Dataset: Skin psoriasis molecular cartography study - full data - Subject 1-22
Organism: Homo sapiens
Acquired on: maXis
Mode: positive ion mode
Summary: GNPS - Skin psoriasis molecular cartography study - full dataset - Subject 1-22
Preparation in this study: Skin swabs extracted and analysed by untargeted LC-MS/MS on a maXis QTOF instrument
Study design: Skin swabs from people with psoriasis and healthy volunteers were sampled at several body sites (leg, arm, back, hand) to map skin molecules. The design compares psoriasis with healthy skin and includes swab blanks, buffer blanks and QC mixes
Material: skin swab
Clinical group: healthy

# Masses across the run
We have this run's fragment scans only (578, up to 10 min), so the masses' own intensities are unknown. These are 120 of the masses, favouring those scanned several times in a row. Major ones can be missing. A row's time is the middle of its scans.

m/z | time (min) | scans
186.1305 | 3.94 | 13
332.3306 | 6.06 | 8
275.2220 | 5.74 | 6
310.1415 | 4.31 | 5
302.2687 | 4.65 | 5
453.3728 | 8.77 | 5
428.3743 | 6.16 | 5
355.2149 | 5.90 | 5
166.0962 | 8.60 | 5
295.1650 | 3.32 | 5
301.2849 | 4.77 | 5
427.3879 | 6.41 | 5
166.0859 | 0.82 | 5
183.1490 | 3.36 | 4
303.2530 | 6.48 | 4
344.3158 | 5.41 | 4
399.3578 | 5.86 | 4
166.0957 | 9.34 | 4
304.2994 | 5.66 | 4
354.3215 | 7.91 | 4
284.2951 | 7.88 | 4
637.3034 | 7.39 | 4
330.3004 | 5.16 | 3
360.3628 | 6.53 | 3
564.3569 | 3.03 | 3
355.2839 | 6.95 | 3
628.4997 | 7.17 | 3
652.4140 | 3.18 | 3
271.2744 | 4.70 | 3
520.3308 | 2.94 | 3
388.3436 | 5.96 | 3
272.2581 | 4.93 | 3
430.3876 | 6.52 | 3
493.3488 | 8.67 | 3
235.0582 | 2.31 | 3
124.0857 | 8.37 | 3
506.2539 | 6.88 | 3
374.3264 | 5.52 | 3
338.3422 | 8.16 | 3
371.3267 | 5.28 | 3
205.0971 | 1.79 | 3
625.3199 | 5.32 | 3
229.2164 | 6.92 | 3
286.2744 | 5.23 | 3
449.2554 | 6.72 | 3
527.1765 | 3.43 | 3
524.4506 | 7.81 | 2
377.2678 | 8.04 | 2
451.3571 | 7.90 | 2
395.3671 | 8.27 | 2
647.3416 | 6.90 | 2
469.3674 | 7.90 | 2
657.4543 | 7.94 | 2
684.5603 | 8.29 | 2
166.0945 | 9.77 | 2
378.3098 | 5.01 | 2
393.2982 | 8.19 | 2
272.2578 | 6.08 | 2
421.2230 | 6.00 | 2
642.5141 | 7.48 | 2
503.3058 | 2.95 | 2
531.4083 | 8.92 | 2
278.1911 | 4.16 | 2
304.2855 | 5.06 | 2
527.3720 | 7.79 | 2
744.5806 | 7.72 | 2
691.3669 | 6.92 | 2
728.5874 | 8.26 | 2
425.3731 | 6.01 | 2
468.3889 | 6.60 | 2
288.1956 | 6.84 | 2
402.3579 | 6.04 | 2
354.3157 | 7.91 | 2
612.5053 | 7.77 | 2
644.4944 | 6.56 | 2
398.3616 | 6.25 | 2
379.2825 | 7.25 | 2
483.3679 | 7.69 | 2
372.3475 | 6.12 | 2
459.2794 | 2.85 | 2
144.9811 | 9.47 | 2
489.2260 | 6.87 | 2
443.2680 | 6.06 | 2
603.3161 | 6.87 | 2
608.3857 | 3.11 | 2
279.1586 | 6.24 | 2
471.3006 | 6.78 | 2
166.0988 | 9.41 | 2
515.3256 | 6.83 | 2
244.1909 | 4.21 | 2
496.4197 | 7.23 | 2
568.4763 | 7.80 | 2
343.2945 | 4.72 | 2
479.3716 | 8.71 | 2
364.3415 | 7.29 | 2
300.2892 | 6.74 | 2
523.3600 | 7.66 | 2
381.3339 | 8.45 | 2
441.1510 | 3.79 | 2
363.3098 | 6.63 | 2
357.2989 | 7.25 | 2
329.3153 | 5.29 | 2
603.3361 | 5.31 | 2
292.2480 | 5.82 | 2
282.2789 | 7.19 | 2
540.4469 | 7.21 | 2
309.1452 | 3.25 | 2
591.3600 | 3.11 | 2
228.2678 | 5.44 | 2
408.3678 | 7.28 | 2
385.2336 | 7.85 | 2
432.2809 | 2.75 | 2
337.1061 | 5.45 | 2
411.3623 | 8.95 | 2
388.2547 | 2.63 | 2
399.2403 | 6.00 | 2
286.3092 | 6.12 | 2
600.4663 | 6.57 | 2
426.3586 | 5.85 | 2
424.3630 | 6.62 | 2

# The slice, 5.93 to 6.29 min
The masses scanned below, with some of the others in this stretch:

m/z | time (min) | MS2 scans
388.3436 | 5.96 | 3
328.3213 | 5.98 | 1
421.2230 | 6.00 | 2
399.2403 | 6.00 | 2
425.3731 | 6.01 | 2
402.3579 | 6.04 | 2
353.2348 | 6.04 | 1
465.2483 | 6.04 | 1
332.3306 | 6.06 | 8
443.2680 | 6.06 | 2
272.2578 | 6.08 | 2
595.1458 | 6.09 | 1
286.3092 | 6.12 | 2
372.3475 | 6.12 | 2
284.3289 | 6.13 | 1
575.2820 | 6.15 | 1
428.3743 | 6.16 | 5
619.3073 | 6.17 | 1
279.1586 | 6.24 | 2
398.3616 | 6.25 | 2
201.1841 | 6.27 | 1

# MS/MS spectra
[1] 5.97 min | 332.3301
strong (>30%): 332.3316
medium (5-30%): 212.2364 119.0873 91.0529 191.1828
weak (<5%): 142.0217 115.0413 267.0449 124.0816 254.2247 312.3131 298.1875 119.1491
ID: The ion is C23H42N+. This scan alone may not settle the call.

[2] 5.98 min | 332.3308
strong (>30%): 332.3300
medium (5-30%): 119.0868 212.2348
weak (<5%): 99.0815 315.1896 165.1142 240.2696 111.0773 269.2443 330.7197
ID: The ion is C23H42N+. This scan alone may not settle the call.

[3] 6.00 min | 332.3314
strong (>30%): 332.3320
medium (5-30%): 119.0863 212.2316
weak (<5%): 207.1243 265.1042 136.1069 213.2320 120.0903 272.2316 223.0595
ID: The ion is C23H42N+. This scan alone may not settle the call.

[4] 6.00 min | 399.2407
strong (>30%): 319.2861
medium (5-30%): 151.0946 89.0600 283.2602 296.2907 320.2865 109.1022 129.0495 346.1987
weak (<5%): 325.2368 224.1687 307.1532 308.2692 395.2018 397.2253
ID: [M+H]+ of C18H38O7S; a weak lead is 2-[2-(2-dodecoxyethoxy)ethoxy]ethyl hydrogen sulfate, CCCCCCCCCCCCOCCOCCOCCOS(=O)(=O)O or something close to it. Class: Organic sulfuric acids and derivatives. This scan alone may not settle the call.
Assigned peaks: 319.2861 = C18H39O4+ | 109.1022 = C8H13+ | 89.0600 = C4H9O2+

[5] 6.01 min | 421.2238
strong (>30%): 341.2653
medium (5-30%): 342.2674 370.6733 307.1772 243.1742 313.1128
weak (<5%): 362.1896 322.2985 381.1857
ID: Comes out with scan 4, and together they fit one molecule, C18H38O7S, as [M+H]+ there and [M+Na]+ here. [M+Na]+ of C18H38O7S; probably 2-[2-(2-dodecoxyethoxy)ethoxy]ethyl hydrogen sulfate, CCCCCCCCCCCCOCCOCCOCCOS(=O)(=O)O or a near isomer.
Assigned peaks: 341.2653 = C18H38NaO4+ | 307.1772 = C14H27O7+

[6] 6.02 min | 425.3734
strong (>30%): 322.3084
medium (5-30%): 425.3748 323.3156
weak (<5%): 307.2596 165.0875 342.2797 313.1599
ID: [M+H]+ of C25H48N2O3; a weak lead is CCCCCCCCC=CCCCCCCCC(=O)NCCC[N+](C)(C)CC(=O)[O-] or something close to it.
Assigned peaks: 425.3748 = C25H49N2O3+ precursor | 322.3084 = C21H40NO+

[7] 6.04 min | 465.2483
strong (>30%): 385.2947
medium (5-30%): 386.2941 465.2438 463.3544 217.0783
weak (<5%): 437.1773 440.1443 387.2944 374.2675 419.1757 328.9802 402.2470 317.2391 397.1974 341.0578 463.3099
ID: [M+Na]+ of C20H42O8S; a weak lead is CCCCCCCCCCCCOCCOCCOCCOCCOS(=O)(=O)O or something close to it.
Assigned peaks: 465.2438 = C20H42NaO8S+ precursor | 385.2947 = C20H42NaO5+

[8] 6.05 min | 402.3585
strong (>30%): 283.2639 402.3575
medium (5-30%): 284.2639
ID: [M]+ of C23H48NO4; probably 2-hexadecanoyloxyethyl-bis(2-hydroxyethyl)-methylazanium, CCCCCCCCCCCCCCCC(=O)OCC[N+](C)(CCO)CCO or a near isomer.
Assigned peaks: 402.3575 = C23H48NO4+ precursor | 283.2639 = C18H35O2+

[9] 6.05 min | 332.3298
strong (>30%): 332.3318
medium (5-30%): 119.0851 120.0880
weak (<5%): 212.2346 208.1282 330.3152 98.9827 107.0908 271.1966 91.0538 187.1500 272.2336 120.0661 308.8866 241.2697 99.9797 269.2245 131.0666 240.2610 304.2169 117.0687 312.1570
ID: [M]+ of C23H42N; probably Benzyl-dimethyl-tetradecylammonium, CCCCCCCCCCCCCC[N+](C)(C)Cc1ccccc1 or a near isomer. Class: Benzene and substituted derivatives. This scan alone may not settle the call.
Assigned peaks: 332.3318 = C23H42N+ precursor | 119.0851 = C9H11+ | 91.0538 = C7H7+

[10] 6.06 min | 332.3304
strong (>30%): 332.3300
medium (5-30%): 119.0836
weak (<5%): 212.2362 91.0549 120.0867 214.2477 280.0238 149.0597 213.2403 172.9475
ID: The ion is C23H42N+. This scan alone may not settle the call.

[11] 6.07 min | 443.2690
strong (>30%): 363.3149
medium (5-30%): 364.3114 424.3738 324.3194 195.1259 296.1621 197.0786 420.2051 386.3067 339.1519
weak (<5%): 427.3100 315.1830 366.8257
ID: Appears at about the same time as scan 7, and together they fit one molecule, C20H42O8S, as [M+Na]+ there and [M+H]+ here. The ion is then C20H43O8S+.

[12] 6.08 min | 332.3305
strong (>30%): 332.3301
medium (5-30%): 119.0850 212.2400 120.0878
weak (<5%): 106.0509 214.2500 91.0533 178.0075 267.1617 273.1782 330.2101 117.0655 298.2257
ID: [M]+ of C23H42N; probably Benzyl-dimethyl-tetradecylammonium, CCCCCCCCCCCCCC[N+](C)(C)Cc1ccccc1 or a near isomer. Class: Benzene and substituted derivatives. This scan alone may not settle the call.
Assigned peaks: 332.3301 = C23H42N+ precursor | 119.0850 = C9H11+ | 91.0533 = C7H7+

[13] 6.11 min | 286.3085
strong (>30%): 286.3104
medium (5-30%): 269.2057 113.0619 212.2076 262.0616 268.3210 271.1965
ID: The ion is C18H40NO+. This scan alone may not settle the call.

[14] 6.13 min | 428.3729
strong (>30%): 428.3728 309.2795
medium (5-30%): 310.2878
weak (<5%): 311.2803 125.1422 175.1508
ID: The ion is C25H50NO4+. This scan alone may not settle the call.
Chance of each structure for C25H50NO4 [M]+: CCCCCCCCC=CCCCCCCCC(=O)OCC[N+](C)(CCO)CCO: 0.10 | CCCCCCCCCCCCCCCC(CC(=O)OCC[N+](C)(C)C)OC(C)=O (in silico): 0.05 | other: 0.85
Assigned peaks: 428.3728 = C25H50NO4+ precursor | 309.2795 = C20H37O2+

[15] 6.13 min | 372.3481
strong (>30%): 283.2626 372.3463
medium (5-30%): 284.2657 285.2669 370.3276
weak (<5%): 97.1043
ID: [M]+ of C22H46NO3; probably 2-hexadecanoyloxyethyl-(2-hydroxyethyl)-dimethylazanium, CCCCCCCCCCCCCCCC(=O)OCC[N+](C)(C)CCO or a near isomer.
Assigned peaks: 372.3463 = C22H46NO3+ precursor | 283.2626 = C18H35O2+

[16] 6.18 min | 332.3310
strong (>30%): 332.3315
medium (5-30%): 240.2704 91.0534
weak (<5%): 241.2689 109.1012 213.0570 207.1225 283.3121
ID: The ion is C23H42N+. This scan alone may not settle the call.

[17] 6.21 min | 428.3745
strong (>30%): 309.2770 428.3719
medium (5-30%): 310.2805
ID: The ion is C25H50NO4+. This scan alone may not settle the call.
Assigned peaks: 428.3719 = C25H50NO4+ precursor | 309.2770 = C20H37O2+

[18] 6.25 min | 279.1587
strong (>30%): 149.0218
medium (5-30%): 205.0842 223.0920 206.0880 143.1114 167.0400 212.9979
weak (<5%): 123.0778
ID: The ion is C16H23O4+. This scan alone may not settle the call. Much of the strong signal is not assigned to this ion.

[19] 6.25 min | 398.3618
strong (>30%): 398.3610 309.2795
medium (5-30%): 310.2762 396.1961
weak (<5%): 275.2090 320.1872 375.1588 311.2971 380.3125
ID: The ion is C24H48NO3+. This scan alone may not settle the call.
Assigned peaks: 398.3610 = C24H48NO3+ precursor | 310.2762 = C19H36NO2+ | 309.2795 = C20H37O2+

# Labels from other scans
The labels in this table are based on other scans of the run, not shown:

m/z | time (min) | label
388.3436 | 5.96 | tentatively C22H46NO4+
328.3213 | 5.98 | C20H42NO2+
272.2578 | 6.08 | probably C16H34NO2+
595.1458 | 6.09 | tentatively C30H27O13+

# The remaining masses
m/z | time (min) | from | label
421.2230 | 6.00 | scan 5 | likely 2-[2-(2-dodecoxyethoxy)ethoxy]ethyl hydrogen sulfate or an isomer, C18H38O7S [M+Na]+, usually a lab contaminant
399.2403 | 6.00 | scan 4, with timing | probably [M+H]+ of the molecule that gives 421.2230 (C18H38O7S), usually a lab contaminant
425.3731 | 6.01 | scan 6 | tentatively CCCCCCCCC=CCCCCCCCC(=O)NCCC[N+](C)(C)CC(=O)[O-] or an isomer, C25H48N2O3 [M+H]+, usually a lab contaminant
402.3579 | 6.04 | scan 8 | likely 2-hexadecanoyloxyethyl-bis(2-hydroxyethyl)-methylazanium or an isomer, C23H48NO4 [M]+, usually a lab contaminant
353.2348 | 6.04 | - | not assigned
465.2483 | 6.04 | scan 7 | tentatively CCCCCCCCCCCCOCCOCCOCCOCCOS(=O)(=O)O or an isomer, C20H42O8S [M+Na]+, usually a lab contaminant
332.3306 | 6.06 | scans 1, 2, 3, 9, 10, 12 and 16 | likely Benzyl-dimethyl-tetradecylammonium or an isomer, C23H42N [M]+, usually a lab contaminant
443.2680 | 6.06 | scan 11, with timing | probably [M+H]+ of the molecule that gives 465.2483 (tentatively CCCCCCCCCCCCOCCOCCOCCOCCOS(=O)(=O)O or an isomer), usually a lab contaminant
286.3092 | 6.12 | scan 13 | probably C18H40NO+
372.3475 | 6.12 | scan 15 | likely 2-hexadecanoyloxyethyl-(2-hydroxyethyl)-dimethylazanium or an isomer, C22H46NO3 [M]+
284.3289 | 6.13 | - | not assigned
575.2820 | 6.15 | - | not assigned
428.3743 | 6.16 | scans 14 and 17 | probably C25H50NO4+
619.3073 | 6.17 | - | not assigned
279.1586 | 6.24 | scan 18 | probably C16H23O4+ (the spectrum may be mixed)
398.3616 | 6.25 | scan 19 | probably C24H48NO3+
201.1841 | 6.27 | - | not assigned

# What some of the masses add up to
- At 6.00 min, 2 masses probably come from one molecule, likely 2-[2-(2-dodecoxyethoxy)ethoxy]ethyl hydrogen sulfate or an isomer (C18H38O7S), usually a lab contaminant: 421.2230 [M+Na]+ and 399.2403 [M+H]+.
- At 6.04 min, 2 masses probably come from one molecule, tentatively CCCCCCCCCCCCOCCOCCOCCOCCOS(=O)(=O)O or an isomer (C20H42O8S), usually a lab contaminant: 465.2483 [M+Na]+ and 443.2680 [M+H]+.